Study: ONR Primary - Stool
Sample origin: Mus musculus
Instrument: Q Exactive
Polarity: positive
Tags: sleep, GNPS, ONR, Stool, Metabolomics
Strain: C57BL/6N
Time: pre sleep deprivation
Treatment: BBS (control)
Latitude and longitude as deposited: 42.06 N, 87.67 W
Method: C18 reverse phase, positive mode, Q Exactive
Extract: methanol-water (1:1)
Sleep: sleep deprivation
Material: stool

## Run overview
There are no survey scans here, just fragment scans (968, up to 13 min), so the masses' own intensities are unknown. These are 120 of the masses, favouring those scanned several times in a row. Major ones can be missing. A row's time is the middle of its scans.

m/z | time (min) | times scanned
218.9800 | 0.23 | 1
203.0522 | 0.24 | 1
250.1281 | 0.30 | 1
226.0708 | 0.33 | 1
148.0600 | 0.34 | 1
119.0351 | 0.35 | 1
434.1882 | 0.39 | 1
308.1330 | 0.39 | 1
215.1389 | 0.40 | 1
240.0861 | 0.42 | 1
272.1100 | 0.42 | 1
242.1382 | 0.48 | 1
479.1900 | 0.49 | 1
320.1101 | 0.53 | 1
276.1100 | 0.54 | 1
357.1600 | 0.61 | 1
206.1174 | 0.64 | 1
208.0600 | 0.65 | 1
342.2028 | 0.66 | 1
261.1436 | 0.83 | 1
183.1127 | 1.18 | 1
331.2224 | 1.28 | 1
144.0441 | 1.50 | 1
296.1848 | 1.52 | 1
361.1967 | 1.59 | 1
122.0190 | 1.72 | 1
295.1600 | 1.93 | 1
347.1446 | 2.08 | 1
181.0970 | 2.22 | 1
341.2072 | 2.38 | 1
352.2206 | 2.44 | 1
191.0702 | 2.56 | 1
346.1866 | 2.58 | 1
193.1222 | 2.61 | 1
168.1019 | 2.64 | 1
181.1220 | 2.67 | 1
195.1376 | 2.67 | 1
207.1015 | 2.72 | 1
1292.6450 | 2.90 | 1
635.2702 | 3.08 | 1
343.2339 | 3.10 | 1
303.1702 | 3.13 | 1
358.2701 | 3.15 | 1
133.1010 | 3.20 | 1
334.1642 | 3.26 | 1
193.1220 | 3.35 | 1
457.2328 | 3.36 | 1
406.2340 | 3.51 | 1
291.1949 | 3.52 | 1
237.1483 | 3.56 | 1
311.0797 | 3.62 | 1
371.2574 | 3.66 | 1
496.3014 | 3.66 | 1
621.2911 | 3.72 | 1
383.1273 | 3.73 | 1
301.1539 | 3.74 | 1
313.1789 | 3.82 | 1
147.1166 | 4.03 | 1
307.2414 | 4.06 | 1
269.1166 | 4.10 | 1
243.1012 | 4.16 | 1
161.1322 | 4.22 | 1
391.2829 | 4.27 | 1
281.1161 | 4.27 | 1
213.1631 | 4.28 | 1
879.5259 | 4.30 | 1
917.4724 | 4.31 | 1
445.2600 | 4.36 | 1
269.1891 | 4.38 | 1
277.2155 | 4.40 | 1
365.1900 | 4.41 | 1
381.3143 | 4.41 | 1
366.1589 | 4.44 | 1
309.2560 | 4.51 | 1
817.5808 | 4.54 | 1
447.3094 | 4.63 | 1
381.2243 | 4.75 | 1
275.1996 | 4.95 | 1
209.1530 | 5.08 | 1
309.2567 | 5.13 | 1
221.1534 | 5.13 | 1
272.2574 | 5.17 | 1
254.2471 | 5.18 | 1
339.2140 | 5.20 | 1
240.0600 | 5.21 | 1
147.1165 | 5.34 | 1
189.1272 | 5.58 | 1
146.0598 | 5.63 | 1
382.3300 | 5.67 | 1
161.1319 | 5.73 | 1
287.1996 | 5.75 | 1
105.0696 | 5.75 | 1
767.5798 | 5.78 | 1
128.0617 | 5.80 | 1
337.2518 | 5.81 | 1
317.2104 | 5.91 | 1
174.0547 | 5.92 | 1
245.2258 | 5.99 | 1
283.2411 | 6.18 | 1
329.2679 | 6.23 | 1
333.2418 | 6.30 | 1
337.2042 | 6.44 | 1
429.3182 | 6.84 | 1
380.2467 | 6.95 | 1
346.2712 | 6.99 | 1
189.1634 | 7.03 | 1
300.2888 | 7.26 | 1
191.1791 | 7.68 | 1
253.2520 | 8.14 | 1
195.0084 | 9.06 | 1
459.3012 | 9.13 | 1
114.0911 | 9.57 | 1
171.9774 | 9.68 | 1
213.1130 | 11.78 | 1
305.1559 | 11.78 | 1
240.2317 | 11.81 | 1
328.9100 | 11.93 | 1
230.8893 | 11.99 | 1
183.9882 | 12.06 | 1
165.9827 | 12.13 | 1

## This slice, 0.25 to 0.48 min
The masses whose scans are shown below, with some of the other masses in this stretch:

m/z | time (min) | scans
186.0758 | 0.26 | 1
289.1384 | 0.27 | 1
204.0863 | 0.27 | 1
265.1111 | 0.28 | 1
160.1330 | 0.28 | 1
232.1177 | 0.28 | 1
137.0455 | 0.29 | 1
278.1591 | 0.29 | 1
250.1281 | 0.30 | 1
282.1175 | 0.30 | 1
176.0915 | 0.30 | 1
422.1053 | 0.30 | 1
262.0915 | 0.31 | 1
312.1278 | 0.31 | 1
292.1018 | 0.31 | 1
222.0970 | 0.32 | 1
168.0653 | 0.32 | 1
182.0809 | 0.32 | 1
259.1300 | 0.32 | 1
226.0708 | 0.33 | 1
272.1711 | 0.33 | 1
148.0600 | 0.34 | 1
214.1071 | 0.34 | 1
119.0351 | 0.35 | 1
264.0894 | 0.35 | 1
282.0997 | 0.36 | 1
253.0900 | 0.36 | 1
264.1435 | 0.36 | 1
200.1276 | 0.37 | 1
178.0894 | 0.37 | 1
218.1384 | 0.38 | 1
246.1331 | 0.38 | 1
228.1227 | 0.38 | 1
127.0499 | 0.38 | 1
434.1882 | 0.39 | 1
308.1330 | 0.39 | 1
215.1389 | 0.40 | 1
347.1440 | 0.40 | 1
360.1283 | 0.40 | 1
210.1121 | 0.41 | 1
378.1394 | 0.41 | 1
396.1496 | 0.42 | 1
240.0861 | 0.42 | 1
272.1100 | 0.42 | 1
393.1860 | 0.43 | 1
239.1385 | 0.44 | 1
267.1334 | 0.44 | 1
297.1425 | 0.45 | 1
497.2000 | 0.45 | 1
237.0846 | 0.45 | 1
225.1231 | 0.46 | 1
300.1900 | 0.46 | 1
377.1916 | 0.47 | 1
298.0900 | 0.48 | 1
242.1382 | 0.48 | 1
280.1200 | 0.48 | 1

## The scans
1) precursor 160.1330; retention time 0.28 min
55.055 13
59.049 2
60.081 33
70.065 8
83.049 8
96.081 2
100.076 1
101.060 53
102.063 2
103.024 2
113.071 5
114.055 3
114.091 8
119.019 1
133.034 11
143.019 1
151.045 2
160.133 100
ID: Composition C8H18NO2+; not identified further. Confidence 1.00.
Assigned peaks: m/z 55.055 C4H7+; m/z 59.049 C3H7O+; m/z 60.081 C3H10N+; m/z 70.065 C4H8N+ (loss of C4H10O2); m/z 83.049 C5H7O+; m/z 101.060 C5H9O2+ (loss of C3H9N); m/z 114.091 C6H12NO+ (loss of C2H6O); m/z 160.133 precursor

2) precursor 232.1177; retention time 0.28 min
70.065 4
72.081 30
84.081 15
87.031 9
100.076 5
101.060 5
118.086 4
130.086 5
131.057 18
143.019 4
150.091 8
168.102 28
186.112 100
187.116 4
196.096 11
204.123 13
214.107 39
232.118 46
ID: Composition C10H18NO5+; not identified further. Confidence 0.99.
Assigned peaks: m/z 70.065 C4H8N+; m/z 72.081 C4H10N+; m/z 84.081 C5H10N+; m/z 100.076 C5H10NO+; m/z 101.060 C5H9O2+; m/z 130.086 C6H12NO2+; m/z 150.091 C9H12NO+; m/z 168.102 C9H14NO2+ (loss of CH2O2 + H2O); m/z 186.112 C9H16NO3+ (loss of CH2O2); m/z 196.096 C10H14NO3+ (loss of 2 H2O); m/z 204.123 C9H18NO4+ (loss of CO); m/z 214.107 C10H16NO4+ (loss of H2O); m/z 232.118 precursor

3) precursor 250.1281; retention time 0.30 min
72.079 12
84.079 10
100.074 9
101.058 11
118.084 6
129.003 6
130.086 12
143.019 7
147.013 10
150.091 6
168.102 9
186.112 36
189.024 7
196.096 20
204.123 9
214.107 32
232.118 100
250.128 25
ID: Ion C10H20NO6+, likely [M+H]+ of C10H19NO6; structure open. Confidence 0.91.
Assigned peaks: m/z 130.086 C6H12NO2+; m/z 150.091 C9H12NO+; m/z 168.102 C9H14NO2+; m/z 186.112 C9H16NO3+ (loss of CH2O2 + H2O); m/z 196.096 C10H14NO3+ (loss of 3 H2O); m/z 204.123 C9H18NO4+ (loss of CH2O2); m/z 214.107 C10H16NO4+ (loss of 2 H2O); m/z 232.118 C10H18NO5+ (loss of H2O); m/z 250.128 precursor
Ranked candidates for C10H19NO6 [M+H]+: CC(C)C(NCC1(O)OCC(O)C1O)C(=O)O (in silico) (12%); CC(C)C(NCC(=O)C(O)C(O)CO)C(=O)O (8%); something else (80%)

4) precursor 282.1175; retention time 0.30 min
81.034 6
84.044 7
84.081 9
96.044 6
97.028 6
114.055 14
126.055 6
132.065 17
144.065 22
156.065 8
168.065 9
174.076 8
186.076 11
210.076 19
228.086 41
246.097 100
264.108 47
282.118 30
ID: Ion C10H20NO8+, likely [M+H]+ of C10H19NO8; structure open. Confidence 0.98.
Assigned peaks: m/z 81.034 C5H5O+; m/z 84.044 C4H6NO+; m/z 84.081 C5H10N+; m/z 96.044 C5H6NO+; m/z 97.028 C5H5O2+; m/z 114.055 C5H8NO2+; m/z 126.055 C6H8NO2+; m/z 132.065 C5H10NO3+; m/z 144.065 C6H10NO3+; m/z 156.065 C7H10NO3+; m/z 168.065 C8H10NO3+; m/z 174.076 C7H12NO4+; m/z 186.076 C8H12NO4+; m/z 210.076 C10H12NO4+; m/z 228.086 C10H14NO5+ (loss of 3 H2O); m/z 246.097 C10H16NO6+ (loss of 2 H2O); m/z 264.108 C10H18NO7+ (loss of H2O); m/z 282.118 precursor

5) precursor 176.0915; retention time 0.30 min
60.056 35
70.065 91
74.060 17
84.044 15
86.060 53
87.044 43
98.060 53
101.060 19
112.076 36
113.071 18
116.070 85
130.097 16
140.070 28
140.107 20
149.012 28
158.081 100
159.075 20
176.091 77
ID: Ion C7H14NO4+, likely [M+H]+ of C7H13NO4; structure open. Confidence 0.97.
Assigned peaks: m/z 70.065 C4H8N+; m/z 74.060 C3H8NO+; m/z 84.044 C4H6NO+ (loss of C3H8O3); m/z 86.060 C4H8NO+ (loss of C3H6O3); m/z 87.044 C4H7O2+ (loss of C3H7NO2); m/z 98.060 C5H8NO+ (loss of C2H6O3); m/z 101.060 C5H9O2+ (loss of C2H5NO2); m/z 112.076 C6H10NO+ (loss of CH2O2 + H2O); m/z 116.070 C5H10NO2+ (loss of C2H4O2); m/z 140.070 C7H10NO2+ (loss of 2 H2O); m/z 158.081 C7H12NO3+ (loss of H2O); m/z 176.091 precursor
Ranked candidates for C7H13NO4 [M+H]+: Spermidic acid, O=C(O)CCCNCCC(=O)O (15%); CC(CC(=O)O)NC(C)C(=O)O (5%); something else (80%)

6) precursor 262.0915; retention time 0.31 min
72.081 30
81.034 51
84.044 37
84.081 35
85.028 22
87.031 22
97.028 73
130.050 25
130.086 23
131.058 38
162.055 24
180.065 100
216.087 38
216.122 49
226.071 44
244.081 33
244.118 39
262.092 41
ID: Composition C10H16NO7+; not identified further. Confidence 0.94.
Assigned peaks: m/z 72.081 C4H10N+; m/z 81.034 C5H5O+; m/z 84.044 C4H6NO+; m/z 84.081 C5H10N+; m/z 85.028 C4H5O2+; m/z 97.028 C5H5O2+; m/z 130.050 C5H8NO3+; m/z 130.086 C6H12NO2+; m/z 162.055 C9H8NO2+; m/z 180.065 C9H10NO3+; m/z 216.087 C9H14NO5+ (loss of CH2O2); m/z 226.071 C10H12NO5+ (loss of 2 H2O); m/z 244.081 C10H14NO6+ (loss of H2O); m/z 262.092 precursor

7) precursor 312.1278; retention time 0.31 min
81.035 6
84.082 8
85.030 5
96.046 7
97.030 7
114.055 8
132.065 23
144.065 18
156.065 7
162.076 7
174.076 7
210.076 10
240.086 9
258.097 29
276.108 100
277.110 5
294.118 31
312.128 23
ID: Ion C11H22NO9+, likely [M+H]+ of C11H21NO9; structure open. Confidence 0.99.
Assigned peaks: m/z 114.055 C5H8NO2+; m/z 132.065 C5H10NO3+; m/z 144.065 C6H10NO3+; m/z 156.065 C7H10NO3+; m/z 162.076 C6H12NO4+; m/z 174.076 C7H12NO4+; m/z 210.076 C10H12NO4+; m/z 240.086 C11H14NO5+; m/z 258.097 C11H16NO6+ (loss of 3 H2O); m/z 276.108 C11H18NO7+ (loss of 2 H2O); m/z 294.118 C11H20NO8+ (loss of H2O); m/z 312.128 precursor

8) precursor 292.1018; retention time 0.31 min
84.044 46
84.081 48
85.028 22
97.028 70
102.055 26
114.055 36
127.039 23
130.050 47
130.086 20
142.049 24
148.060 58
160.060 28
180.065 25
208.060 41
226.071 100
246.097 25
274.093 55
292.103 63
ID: Ion formula probably C11H18NO8+. Confidence 0.80.
Assigned peaks: m/z 84.044 C4H6NO+; m/z 84.081 C5H10N+; m/z 85.028 C4H5O2+; m/z 97.028 C5H5O2+; m/z 102.055 C4H8NO2+; m/z 114.055 C5H8NO2+; m/z 127.039 C6H7O3+; m/z 130.050 C5H8NO3+; m/z 130.086 C6H12NO2+; m/z 142.049 C6H8NO3+; m/z 148.060 C5H10NO4+; m/z 160.060 C6H10NO4+; m/z 180.065 C9H10NO3+; m/z 208.060 C10H10NO4+; m/z 226.071 C10H12NO5+; m/z 246.097 C10H16NO6+ (loss of CH2O2); m/z 274.093 C11H16NO7+ (loss of H2O); m/z 292.103 precursor

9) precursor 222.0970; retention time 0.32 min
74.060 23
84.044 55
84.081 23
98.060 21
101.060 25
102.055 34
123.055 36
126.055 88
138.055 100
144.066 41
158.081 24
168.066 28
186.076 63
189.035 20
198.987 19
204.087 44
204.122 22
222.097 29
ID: Ion C8H16NO6+, likely [M+H]+ of C8H15NO6; structure open. Confidence 0.94.
Assigned peaks: m/z 74.060 C3H8NO+; m/z 84.044 C4H6NO+; m/z 84.081 C5H10N+; m/z 98.060 C5H8NO+; m/z 101.060 C5H9O2+; m/z 102.055 C4H8NO2+; m/z 126.055 C6H8NO2+; m/z 138.055 C7H8NO2+; m/z 144.066 C6H10NO3+ (loss of C2H6O3); m/z 158.081 C7H12NO3+ (loss of CH2O2 + H2O); m/z 168.066 C8H10NO3+ (loss of 3 H2O); m/z 186.076 C8H12NO4+ (loss of 2 H2O); m/z 204.087 C8H14NO5+ (loss of H2O); m/z 222.097 precursor
Ranked candidates for C8H15NO6 [M+H]+: N-Acetyl-D-Mannosamine, CC(=O)NC(C=O)C(O)C(O)C(O)CO (11%); N-acetylglucosamine, CC(=O)NC1C(O)OC(CO)C(O)C1O (10%); CN(C=O)C1C(O)OC(CO)C(O)C1O (4%); something else (75%)

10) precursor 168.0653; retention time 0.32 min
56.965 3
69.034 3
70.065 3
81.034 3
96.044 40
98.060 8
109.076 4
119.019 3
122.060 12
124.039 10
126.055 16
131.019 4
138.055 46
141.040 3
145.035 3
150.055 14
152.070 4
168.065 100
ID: Composition C8H10NO3+; not identified further. Confidence 1.00.
Assigned peaks: m/z 69.034 C4H5O+ (loss of C4H5NO2); m/z 70.065 C4H8N+ (loss of C4H2O3); m/z 81.034 C5H5O+ (loss of C3H5NO2); m/z 96.044 C5H6NO+ (loss of C3H4O2); m/z 98.060 C5H8NO+ (loss of C3H2O2); m/z 122.060 C7H8NO+ (loss of CH2O2); m/z 124.039 C6H6NO2+ (loss of C2H4O); m/z 126.055 C6H8NO2+ (loss of C2H2O); m/z 138.055 C7H8NO2+ (loss of CH2O); m/z 150.055 C8H8NO2+ (loss of H2O); m/z 168.065 precursor

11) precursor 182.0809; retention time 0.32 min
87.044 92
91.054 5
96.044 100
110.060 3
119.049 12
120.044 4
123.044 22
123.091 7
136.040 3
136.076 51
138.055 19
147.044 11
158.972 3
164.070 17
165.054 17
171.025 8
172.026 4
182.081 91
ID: Composition C9H12NO3+; not identified further. Confidence 1.00.
Assigned peaks: m/z 87.044 C4H7O2+ (loss of C5H5NO); m/z 91.054 C7H7+ (loss of C2H5NO3); m/z 96.044 C5H6NO+ (loss of C4H6O2); m/z 119.049 C8H7O+ (loss of CH5NO2); m/z 123.044 C7H7O2+ (loss of C2H5NO); m/z 136.076 C8H10NO+ (loss of CH2O2); m/z 138.055 C7H8NO2+ (loss of C2H4O); m/z 147.044 C9H7O2+ (loss of H2O + NH3); m/z 164.070 C9H10NO2+ (loss of H2O); m/z 165.054 C9H9O3+ (loss of NH3); m/z 182.081 precursor
Ranked candidates for C9H11NO3 [M+H]+: 4-(4-oxo-1-pyridinyl)butanoic acid, O=C(O)CCCn1ccc(=O)cc1 (6%); 4-(2-oxo-1-pyridinyl)butanoic acid, O=C(O)CCCn1ccccc1=O (4%); O=C([O-])CCC[n+]1cccc(O)c1 (in silico) (4%); something else (86%)

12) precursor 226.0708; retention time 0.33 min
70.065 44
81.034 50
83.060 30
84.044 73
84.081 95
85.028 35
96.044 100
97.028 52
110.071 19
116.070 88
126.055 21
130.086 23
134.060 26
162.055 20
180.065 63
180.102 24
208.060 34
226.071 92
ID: Composition C10H12NO5+; not identified further. Confidence 1.00.
Assigned peaks: m/z 70.065 C4H8N+; m/z 81.034 C5H5O+; m/z 84.044 C4H6NO+; m/z 85.028 C4H5O2+; m/z 96.044 C5H6NO+; m/z 97.028 C5H5O2+; m/z 126.055 C6H8NO2+; m/z 134.060 C8H8NO+ (loss of C2H4O4); m/z 162.055 C9H8NO2+ (loss of CH2O2 + H2O); m/z 180.065 C9H10NO3+ (loss of CH2O2); m/z 208.060 C10H10NO4+ (loss of H2O); m/z 226.071 precursor

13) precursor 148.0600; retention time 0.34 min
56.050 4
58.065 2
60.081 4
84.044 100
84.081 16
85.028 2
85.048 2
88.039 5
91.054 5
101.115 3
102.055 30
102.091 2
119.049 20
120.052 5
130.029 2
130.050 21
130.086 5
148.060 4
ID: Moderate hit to glutamic acid, NC(CCC(=O)O)C(=O)O; C5H9NO4 as [M+H]+. The formula is firmer than the structure. (Carboxylic acids and derivatives).
Assigned peaks: m/z 56.050 C3H6N+ (loss of C2H4O4); m/z 84.044 C4H6NO+ (loss of CH2O2 + H2O); m/z 85.028 C4H5O2+ (loss of CH5NO2); m/z 102.055 C4H8NO2+ (loss of CH2O2); m/z 130.050 C5H8NO3+ (loss of H2O); m/z 148.060 precursor

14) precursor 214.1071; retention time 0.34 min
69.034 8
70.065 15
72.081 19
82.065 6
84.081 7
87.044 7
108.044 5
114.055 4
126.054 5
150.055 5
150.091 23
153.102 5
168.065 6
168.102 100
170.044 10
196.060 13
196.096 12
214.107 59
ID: Comes out with scan 3, and the two masses fit one molecule, C10H19NO6, as [M+H]+ there and [M+H-2H2O]+ here. So this ion is probably C10H16NO4+.
Assigned peaks: m/z 69.034 C4H5O+; m/z 70.065 C4H8N+; m/z 72.081 C4H10N+; m/z 82.065 C5H8N+; m/z 84.081 C5H10N+; m/z 87.044 C4H7O2+; m/z 108.044 C6H6NO+; m/z 114.055 C5H8NO2+; m/z 126.054 C6H8NO2+ (loss of C4H8O2); m/z 150.055 C8H8NO2+; m/z 150.091 C9H12NO+ (loss of CH2O2 + H2O); m/z 168.065 C8H10NO3+ (loss of C2H6O); m/z 168.102 C9H14NO2+ (loss of CH2O2); m/z 170.044 C7H8NO4+ (loss of C3H8); m/z 196.096 C10H14NO3+ (loss of H2O); m/z 214.107 precursor

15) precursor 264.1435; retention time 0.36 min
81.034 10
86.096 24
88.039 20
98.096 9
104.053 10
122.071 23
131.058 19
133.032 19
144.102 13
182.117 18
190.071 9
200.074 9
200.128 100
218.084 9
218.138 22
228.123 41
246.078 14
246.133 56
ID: Ion C11H22NO6+, likely [M+H]+ of C11H21NO6; structure open. Confidence 0.96. Likely class: Carboxylic acids and derivatives.
Assigned peaks: m/z 81.034 C5H5O+; m/z 86.096 C5H12N+; m/z 88.039 C3H6NO2+; m/z 98.096 C6H12N+; m/z 144.102 C7H14NO2+; m/z 182.117 C10H16NO2+; m/z 190.071 C7H12NO5+ (loss of C4H10O); m/z 200.128 C10H18NO3+ (loss of CH2O2 + H2O); m/z 218.138 C10H20NO4+ (loss of CH2O2); m/z 228.123 C11H18NO4+ (loss of 2 H2O); m/z 246.133 C11H20NO5+ (loss of H2O)
Ranked candidates for C11H21NO6 [M+H]+: CC(C)CC(NCC(=O)C(O)C(O)CO)C(=O)O (19%); CC(C)CC(NCC1(O)OCC(O)C1O)C(=O)O (in silico) (6%); something else (75%)

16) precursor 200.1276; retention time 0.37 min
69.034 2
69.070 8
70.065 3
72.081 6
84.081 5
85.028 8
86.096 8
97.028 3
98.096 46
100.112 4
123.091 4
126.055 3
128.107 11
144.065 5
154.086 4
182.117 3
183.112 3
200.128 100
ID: Composition C10H18NO3+; not identified further. Confidence 1.00.
Assigned peaks: m/z 69.034 C4H5O+; m/z 69.070 C5H9+; m/z 70.065 C4H8N+; m/z 72.081 C4H10N+; m/z 84.081 C5H10N+; m/z 85.028 C4H5O2+; m/z 86.096 C5H12N+; m/z 97.028 C5H5O2+; m/z 98.096 C6H12N+; m/z 100.112 C6H14N+; m/z 126.055 C6H8NO2+ (loss of C4H10O); m/z 128.107 C7H14NO+ (loss of C3H4O2); m/z 144.065 C6H10NO3+ (loss of C4H8); m/z 154.086 C8H12NO2+ (loss of C2H6O); m/z 182.117 C10H16NO2+ (loss of H2O); m/z 200.128 precursor

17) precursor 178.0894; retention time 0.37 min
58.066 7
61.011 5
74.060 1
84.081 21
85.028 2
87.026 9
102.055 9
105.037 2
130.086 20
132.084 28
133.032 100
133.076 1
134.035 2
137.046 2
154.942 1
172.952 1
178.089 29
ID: Ion C7H16NO2S+, likely [M+H]+ of C7H15NO2S; structure open. Confidence 1.00. Likely class: Carboxylic acids and derivatives.
Assigned peaks: m/z 58.066 C3H8N+; m/z 61.011 C2H5S+; m/z 84.081 C5H10N+ (loss of C2H6O2S); m/z 87.026 C4H7S+ (loss of C3H9NO2); m/z 102.055 C4H8NO2+ (loss of C3H8S); m/z 130.086 C6H12NO2+ (loss of CH4S); m/z 132.084 C6H14NS+ (loss of CH2O2); m/z 133.032 C5H9O2S+ (loss of C2H7N); m/z 178.089 precursor
Ranked candidates for C7H15NO2S [M+H]+: 2-(dimethylamino)-4-methylsulfanylbutanoic acid, CSCCC(C(=O)O)N(C)C (35%); 2-(ethylamino)-4-methylsulfanylbutanoic acid, CCNC(CCSC)C(=O)O (6%); something else (59%)

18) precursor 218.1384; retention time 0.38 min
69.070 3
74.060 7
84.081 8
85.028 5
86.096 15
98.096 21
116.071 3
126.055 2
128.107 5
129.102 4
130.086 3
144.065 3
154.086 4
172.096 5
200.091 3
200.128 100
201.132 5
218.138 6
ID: Composition C10H20NO4+; not identified further. Confidence 1.00.
Assigned peaks: m/z 74.060 C3H8NO+; m/z 84.081 C5H10N+; m/z 85.028 C4H5O2+; m/z 86.096 C5H12N+; m/z 98.096 C6H12N+; m/z 128.107 C7H14NO+ (loss of C3H6O3); m/z 154.086 C8H12NO2+; m/z 172.096 C8H14NO3+ (loss of C2H6O); m/z 200.128 C10H18NO3+ (loss of H2O); m/z 218.138 precursor

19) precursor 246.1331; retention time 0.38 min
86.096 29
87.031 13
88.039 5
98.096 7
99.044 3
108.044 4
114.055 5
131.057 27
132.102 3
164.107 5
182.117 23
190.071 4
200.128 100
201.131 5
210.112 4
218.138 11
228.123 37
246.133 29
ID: Elutes with scan 15, and together they fit one molecule, C11H21NO6, as [M+H]+ there and [M+H-H2O]+ here. So this ion is probably C11H20NO5+.
Assigned peaks: m/z 86.096 C5H12N+; m/z 88.039 C3H6NO2+; m/z 98.096 C6H12N+; m/z 108.044 C6H6NO+; m/z 114.055 C5H8NO2+; m/z 164.107 C10H14NO+; m/z 182.117 C10H16NO2+ (loss of CH2O2 + H2O); m/z 200.128 C10H18NO3+ (loss of CH2O2); m/z 218.138 C10H20NO4+ (loss of CO); m/z 228.123 C11H18NO4+ (loss of H2O); m/z 246.133 precursor

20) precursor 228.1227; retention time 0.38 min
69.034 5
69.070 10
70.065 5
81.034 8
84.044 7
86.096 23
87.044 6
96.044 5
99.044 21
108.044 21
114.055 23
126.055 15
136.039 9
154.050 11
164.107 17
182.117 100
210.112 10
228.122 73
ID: Elutes with scan 15, and together they fit one molecule, C11H21NO6, as [M+H]+ there and [M+H-2H2O]+ here. That would make the ion C11H18NO4+.
Assigned peaks: m/z 69.034 C4H5O+; m/z 69.070 C5H9+; m/z 70.065 C4H8N+; m/z 81.034 C5H5O+; m/z 84.044 C4H6NO+; m/z 86.096 C5H12N+; m/z 87.044 C4H7O2+; m/z 96.044 C5H6NO+; m/z 99.044 C5H7O2+; m/z 108.044 C6H6NO+; m/z 114.055 C5H8NO2+; m/z 126.055 C6H8NO2+; m/z 154.050 C7H8NO3+ (loss of C4H10O); m/z 164.107 C10H14NO+ (loss of CH2O2 + H2O); m/z 182.117 C10H16NO2+ (loss of CH2O2); m/z 210.112 C11H16NO3+ (loss of H2O); m/z 228.122 precursor

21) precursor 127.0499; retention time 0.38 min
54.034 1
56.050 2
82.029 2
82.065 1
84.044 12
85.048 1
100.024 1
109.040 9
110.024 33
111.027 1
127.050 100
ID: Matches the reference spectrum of Thymine. Formula C5H6N2O2, ion [M+H]+, structure Cc1c[nH]c(=O)[nH]c1=O.
Assigned peaks: m/z 54.034 C3H4N+ (loss of C2H3NO2); m/z 56.050 C3H6N+ (loss of C2HNO2); m/z 82.029 C4H4NO+ (loss of CH3NO); m/z 84.044 C4H6NO+ (loss of HNCO); m/z 109.040 C5H5N2O+ (loss of H2O); m/z 110.024 C5H4NO2+ (loss of NH3); m/z 127.050 precursor

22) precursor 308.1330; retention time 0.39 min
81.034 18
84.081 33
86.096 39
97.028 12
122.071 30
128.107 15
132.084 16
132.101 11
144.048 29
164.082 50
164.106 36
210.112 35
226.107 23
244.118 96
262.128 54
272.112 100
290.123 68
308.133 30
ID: Ion C12H22NO8+, likely [M+H]+ of C12H21NO8; structure open. Confidence 0.93.
Assigned peaks: m/z 81.034 C5H5O+; m/z 84.081 C5H10N+; m/z 86.096 C5H12N+; m/z 97.028 C5H5O2+; m/z 128.107 C7H14NO+; m/z 132.101 C6H14NO2+; m/z 164.106 C10H14NO+; m/z 210.112 C11H16NO3+; m/z 226.107 C11H16NO4+; m/z 244.118 C11H18NO5+ (loss of CH2O2 + H2O); m/z 262.128 C11H20NO6+ (loss of CH2O2); m/z 272.112 C12H18NO6+ (loss of 2 H2O); m/z 290.123 C12H20NO7+ (loss of H2O); m/z 308.133 precursor
Ranked candidates for C12H21NO8 [M+H]+: CC(C)CC(NC(=O)C1OC(O)C(O)C(O)C1O)C(=O)O (in silico) (10%); something else (90%)

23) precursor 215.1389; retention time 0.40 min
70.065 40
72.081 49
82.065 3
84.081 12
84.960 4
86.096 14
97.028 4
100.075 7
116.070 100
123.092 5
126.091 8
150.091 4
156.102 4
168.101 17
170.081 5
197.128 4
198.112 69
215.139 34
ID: Ion C10H19N2O3+, likely [M+H]+ of C10H18N2O3; structure open. Confidence 0.97.
Assigned peaks: m/z 70.065 C4H8N+; m/z 72.081 C4H10N+; m/z 84.081 C5H10N+; m/z 86.096 C5H12N+; m/z 100.075 C5H10NO+; m/z 116.070 C5H10NO2+ (loss of C5H9NO); m/z 123.092 C7H11N2+ (loss of C3H8O3); m/z 126.091 C7H12NO+ (loss of C3H7NO2); m/z 150.091 C9H12NO+; m/z 156.102 C8H14NO2+ (loss of C2H5NO); m/z 168.101 C9H14NO2+ (loss of CH5NO); m/z 170.081 C8H12NO3+ (loss of C2H7N); m/z 197.128 C10H17N2O2+ (loss of H2O); m/z 198.112 C10H16NO3+ (loss of NH3); m/z 215.139 precursor
Ranked candidates for C10H18N2O3 [M+H]+: 1-(4-amino-2-methylbutanoyl)pyrrolidine-2-carboxylic acid, CC(CCN)C(=O)N1CCCC1C(=O)O (7%); 1-(5-aminopentanoyl)pyrrolidine-2-carboxylic acid, NCCCCC(=O)N1CCCC1C(=O)O (in silico) (6%); something else (87%)

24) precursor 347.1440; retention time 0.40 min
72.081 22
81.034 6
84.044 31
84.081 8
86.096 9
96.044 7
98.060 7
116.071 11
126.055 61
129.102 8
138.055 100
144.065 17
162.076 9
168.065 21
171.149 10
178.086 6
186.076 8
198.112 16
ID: Ion C14H23N2O8+, likely [M+H]+ of C14H22N2O8; structure open. Confidence 0.84.
Assigned peaks: m/z 72.081 C4H10N+; m/z 81.034 C5H5O+; m/z 84.044 C4H6NO+; m/z 84.081 C5H10N+; m/z 86.096 C5H12N+; m/z 96.044 C5H6NO+; m/z 98.060 C5H8NO+; m/z 116.071 C5H10NO2+; m/z 126.055 C6H8NO2+; m/z 129.102 C6H13N2O+; m/z 138.055 C7H8NO2+; m/z 144.065 C6H10NO3+; m/z 162.076 C6H12NO4+; m/z 168.065 C8H10NO3+; m/z 171.149 C9H19N2O+; m/z 178.086 C10H12NO2+; m/z 186.076 C8H12NO4+; m/z 198.112 C10H16NO3+

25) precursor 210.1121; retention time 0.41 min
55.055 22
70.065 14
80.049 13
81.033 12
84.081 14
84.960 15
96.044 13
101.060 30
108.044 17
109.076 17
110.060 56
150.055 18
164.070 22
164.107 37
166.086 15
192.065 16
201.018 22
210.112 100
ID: Ion C11H16NO3+, likely [M+H]+ of C11H15NO3; structure open. Confidence 1.00.
Assigned peaks: m/z 55.055 C4H7+; m/z 70.065 C4H8N+; m/z 80.049 C5H6N+; m/z 81.033 C5H5O+; m/z 84.081 C5H10N+; m/z 96.044 C5H6NO+; m/z 101.060 C5H9O2+; m/z 108.044 C6H6NO+; m/z 110.060 C6H8NO+; m/z 150.055 C8H8NO2+ (loss of C3H8O); m/z 164.070 C9H10NO2+ (loss of C2H6O); m/z 164.107 C10H14NO+ (loss of CH2O2); m/z 166.086 C9H12NO2+ (loss of C2H4O); m/z 210.112 precursor
Ranked candidates for C11H15NO3 [M+H]+: p-Lactophenetide, CCOc1ccc(NC(=O)C(C)O)cc1 (15%); 2-(4-hydroxyanilino)-3-methylbutanoic acid, CC(C)C(Nc1ccc(O)cc1)C(=O)O (3%); something else (82%)

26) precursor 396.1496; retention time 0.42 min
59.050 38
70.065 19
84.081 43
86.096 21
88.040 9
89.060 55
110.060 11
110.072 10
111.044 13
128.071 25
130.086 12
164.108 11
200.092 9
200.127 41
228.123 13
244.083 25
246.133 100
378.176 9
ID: Ion formula probably C15H26NO11+. This ion alone may not settle the call. Confidence 0.74.
Assigned peaks: m/z 59.050 C3H7O+; m/z 70.065 C4H8N+; m/z 84.081 C5H10N+; m/z 86.096 C5H12N+; m/z 88.040 C3H6NO2+; m/z 89.060 C4H9O2+; m/z 110.060 C6H8NO+; m/z 111.044 C6H7O2+; m/z 128.071 C6H10NO2+; m/z 130.086 C6H12NO2+; m/z 164.108 C10H14NO+; m/z 200.092 C9H14NO4+; m/z 200.127 C10H18NO3+; m/z 228.123 C11H18NO4+; m/z 246.133 C11H20NO5+

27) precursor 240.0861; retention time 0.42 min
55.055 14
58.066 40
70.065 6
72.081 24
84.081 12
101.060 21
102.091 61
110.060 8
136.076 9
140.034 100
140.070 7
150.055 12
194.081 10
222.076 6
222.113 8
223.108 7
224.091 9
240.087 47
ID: Ion C11H14NO5+, likely [M+H]+ of C11H13NO5; structure open. Confidence 0.86.
Assigned peaks: m/z 55.055 C4H7+; m/z 58.066 C3H8N+; m/z 70.065 C4H8N+; m/z 72.081 C4H10N+; m/z 84.081 C5H10N+; m/z 101.060 C5H9O2+; m/z 110.060 C6H8NO+; m/z 136.076 C8H10NO+; m/z 140.034 C6H6NO3+; m/z 140.070 C7H10NO2+; m/z 150.055 C8H8NO2+ (loss of C3H6O3); m/z 194.081 C10H12NO3+ (loss of CH2O2); m/z 222.076 C11H12NO4+ (loss of H2O); m/z 240.087 precursor

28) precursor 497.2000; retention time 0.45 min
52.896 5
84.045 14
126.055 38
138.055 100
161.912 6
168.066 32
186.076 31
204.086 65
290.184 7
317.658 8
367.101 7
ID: [M+H]+, C19H32N2O13, OC(=O)C(C)OC1C(NC(C)=O)C(O)OC(CO)C1OC1OC(CO)C(O)C(O)C1NC(C)=O, (NAG)(NAM)-None [level 2].
Assigned peaks: m/z 84.045 C4H6NO+; m/z 126.055 C6H8NO2+; m/z 138.055 C7H8NO2+; m/z 168.066 C8H10NO3+; m/z 186.076 C8H12NO4+; m/z 204.086 C8H14NO5+ HexNAc oxonium

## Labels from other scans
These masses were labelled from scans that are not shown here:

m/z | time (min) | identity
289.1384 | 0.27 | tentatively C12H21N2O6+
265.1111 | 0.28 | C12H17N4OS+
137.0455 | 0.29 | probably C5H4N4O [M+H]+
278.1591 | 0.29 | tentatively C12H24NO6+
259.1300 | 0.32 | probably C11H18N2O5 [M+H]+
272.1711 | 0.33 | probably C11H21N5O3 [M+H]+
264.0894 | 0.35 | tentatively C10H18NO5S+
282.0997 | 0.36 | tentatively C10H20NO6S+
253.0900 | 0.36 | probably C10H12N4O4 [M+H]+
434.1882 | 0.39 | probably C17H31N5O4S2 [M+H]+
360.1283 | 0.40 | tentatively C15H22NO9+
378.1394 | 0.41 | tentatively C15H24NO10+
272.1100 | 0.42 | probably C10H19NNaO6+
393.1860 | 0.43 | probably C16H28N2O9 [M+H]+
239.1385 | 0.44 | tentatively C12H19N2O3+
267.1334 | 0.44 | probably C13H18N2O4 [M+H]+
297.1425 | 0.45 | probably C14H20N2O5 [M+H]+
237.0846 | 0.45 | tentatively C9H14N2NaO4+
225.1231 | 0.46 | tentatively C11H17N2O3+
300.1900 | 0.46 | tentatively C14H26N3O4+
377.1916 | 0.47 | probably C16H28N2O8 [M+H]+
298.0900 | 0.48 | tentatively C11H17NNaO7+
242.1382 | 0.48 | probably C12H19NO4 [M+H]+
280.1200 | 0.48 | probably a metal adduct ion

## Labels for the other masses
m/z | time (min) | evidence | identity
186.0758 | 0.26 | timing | probably [M+H-2H2O]+ of the molecule that gives 222.0970 (C8H15NO6)
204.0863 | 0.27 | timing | probably [M+H-H2O]+ of the molecule that gives 222.0970 (C8H15NO6)
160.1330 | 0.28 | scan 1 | C8H18NO2+
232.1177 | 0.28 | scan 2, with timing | probably [M+H-H2O]+ of the molecule that gives 250.1281 (C10H19NO6)
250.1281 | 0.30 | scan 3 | probably C10H19NO6 [M+H]+
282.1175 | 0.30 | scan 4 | probably C10H19NO8 [M+H]+
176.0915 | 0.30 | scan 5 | probably C7H13NO4 [M+H]+
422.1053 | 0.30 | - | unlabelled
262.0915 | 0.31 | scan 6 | C10H16NO7+
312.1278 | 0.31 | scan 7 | probably C11H21NO9 [M+H]+
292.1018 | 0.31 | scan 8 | tentatively C11H18NO8+
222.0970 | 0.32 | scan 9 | probably C8H15NO6 [M+H]+
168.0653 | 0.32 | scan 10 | C8H10NO3+
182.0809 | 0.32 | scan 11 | C9H12NO3+
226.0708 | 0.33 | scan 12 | C10H12NO5+
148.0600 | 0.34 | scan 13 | tentatively glutamic acid or an isomer, C5H9NO4 [M+H]+
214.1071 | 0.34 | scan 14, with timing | probably [M+H-2H2O]+ of the molecule that gives 250.1281 (C10H19NO6)
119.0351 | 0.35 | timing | probably [M+H-H2O]+ of the molecule that gives 137.0455 (C5H4N4O)
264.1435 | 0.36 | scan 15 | probably C11H21NO6 [M+H]+
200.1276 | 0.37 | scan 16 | C10H18NO3+
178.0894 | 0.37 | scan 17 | probably C7H15NO2S [M+H]+
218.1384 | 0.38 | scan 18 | C10H20NO4+
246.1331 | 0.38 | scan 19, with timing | probably [M+H-H2O]+ of the molecule that gives 264.1435 (C11H21NO6)
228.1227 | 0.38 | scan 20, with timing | probably [M+H-2H2O]+ of the molecule that gives 264.1435 (C11H21NO6)
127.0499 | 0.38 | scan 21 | putatively Thymine, C5H6N2O2 [M+H]+
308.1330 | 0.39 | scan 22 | probably C12H21NO8 [M+H]+
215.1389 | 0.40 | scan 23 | probably C10H18N2O3 [M+H]+
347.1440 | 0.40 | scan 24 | probably C14H22N2O8 [M+H]+
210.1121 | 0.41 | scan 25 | probably C11H15NO3 [M+H]+
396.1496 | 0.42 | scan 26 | tentatively C15H26NO11+
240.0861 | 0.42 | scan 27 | probably C11H13NO5 [M+H]+
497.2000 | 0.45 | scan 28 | putatively (NAG)(NAM)-None, C19H32N2O13 [M+H]+

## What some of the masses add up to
- At 0.29 min, 2 masses probably come from one molecule, C5H4N4O: 137.0455 [M+H]+ and 119.0351 [M+H-H2O]+.
- At 0.30 min, 3 masses probably come from one molecule, C10H19NO6: 250.1281 [M+H]+, 232.1177 [M+H-H2O]+ and 214.1071 [M+H-2H2O]+.
- At 0.32 min, 3 masses probably come from one molecule, C8H15NO6: 222.0970 [M+H]+, 204.0863 [M+H-H2O]+ and 186.0758 [M+H-2H2O]+.
- At 0.36 min, 3 masses probably come from one molecule, C11H21NO6: 264.1435 [M+H]+, 246.1331 [M+H-H2O]+ and 228.1227 [M+H-2H2O]+.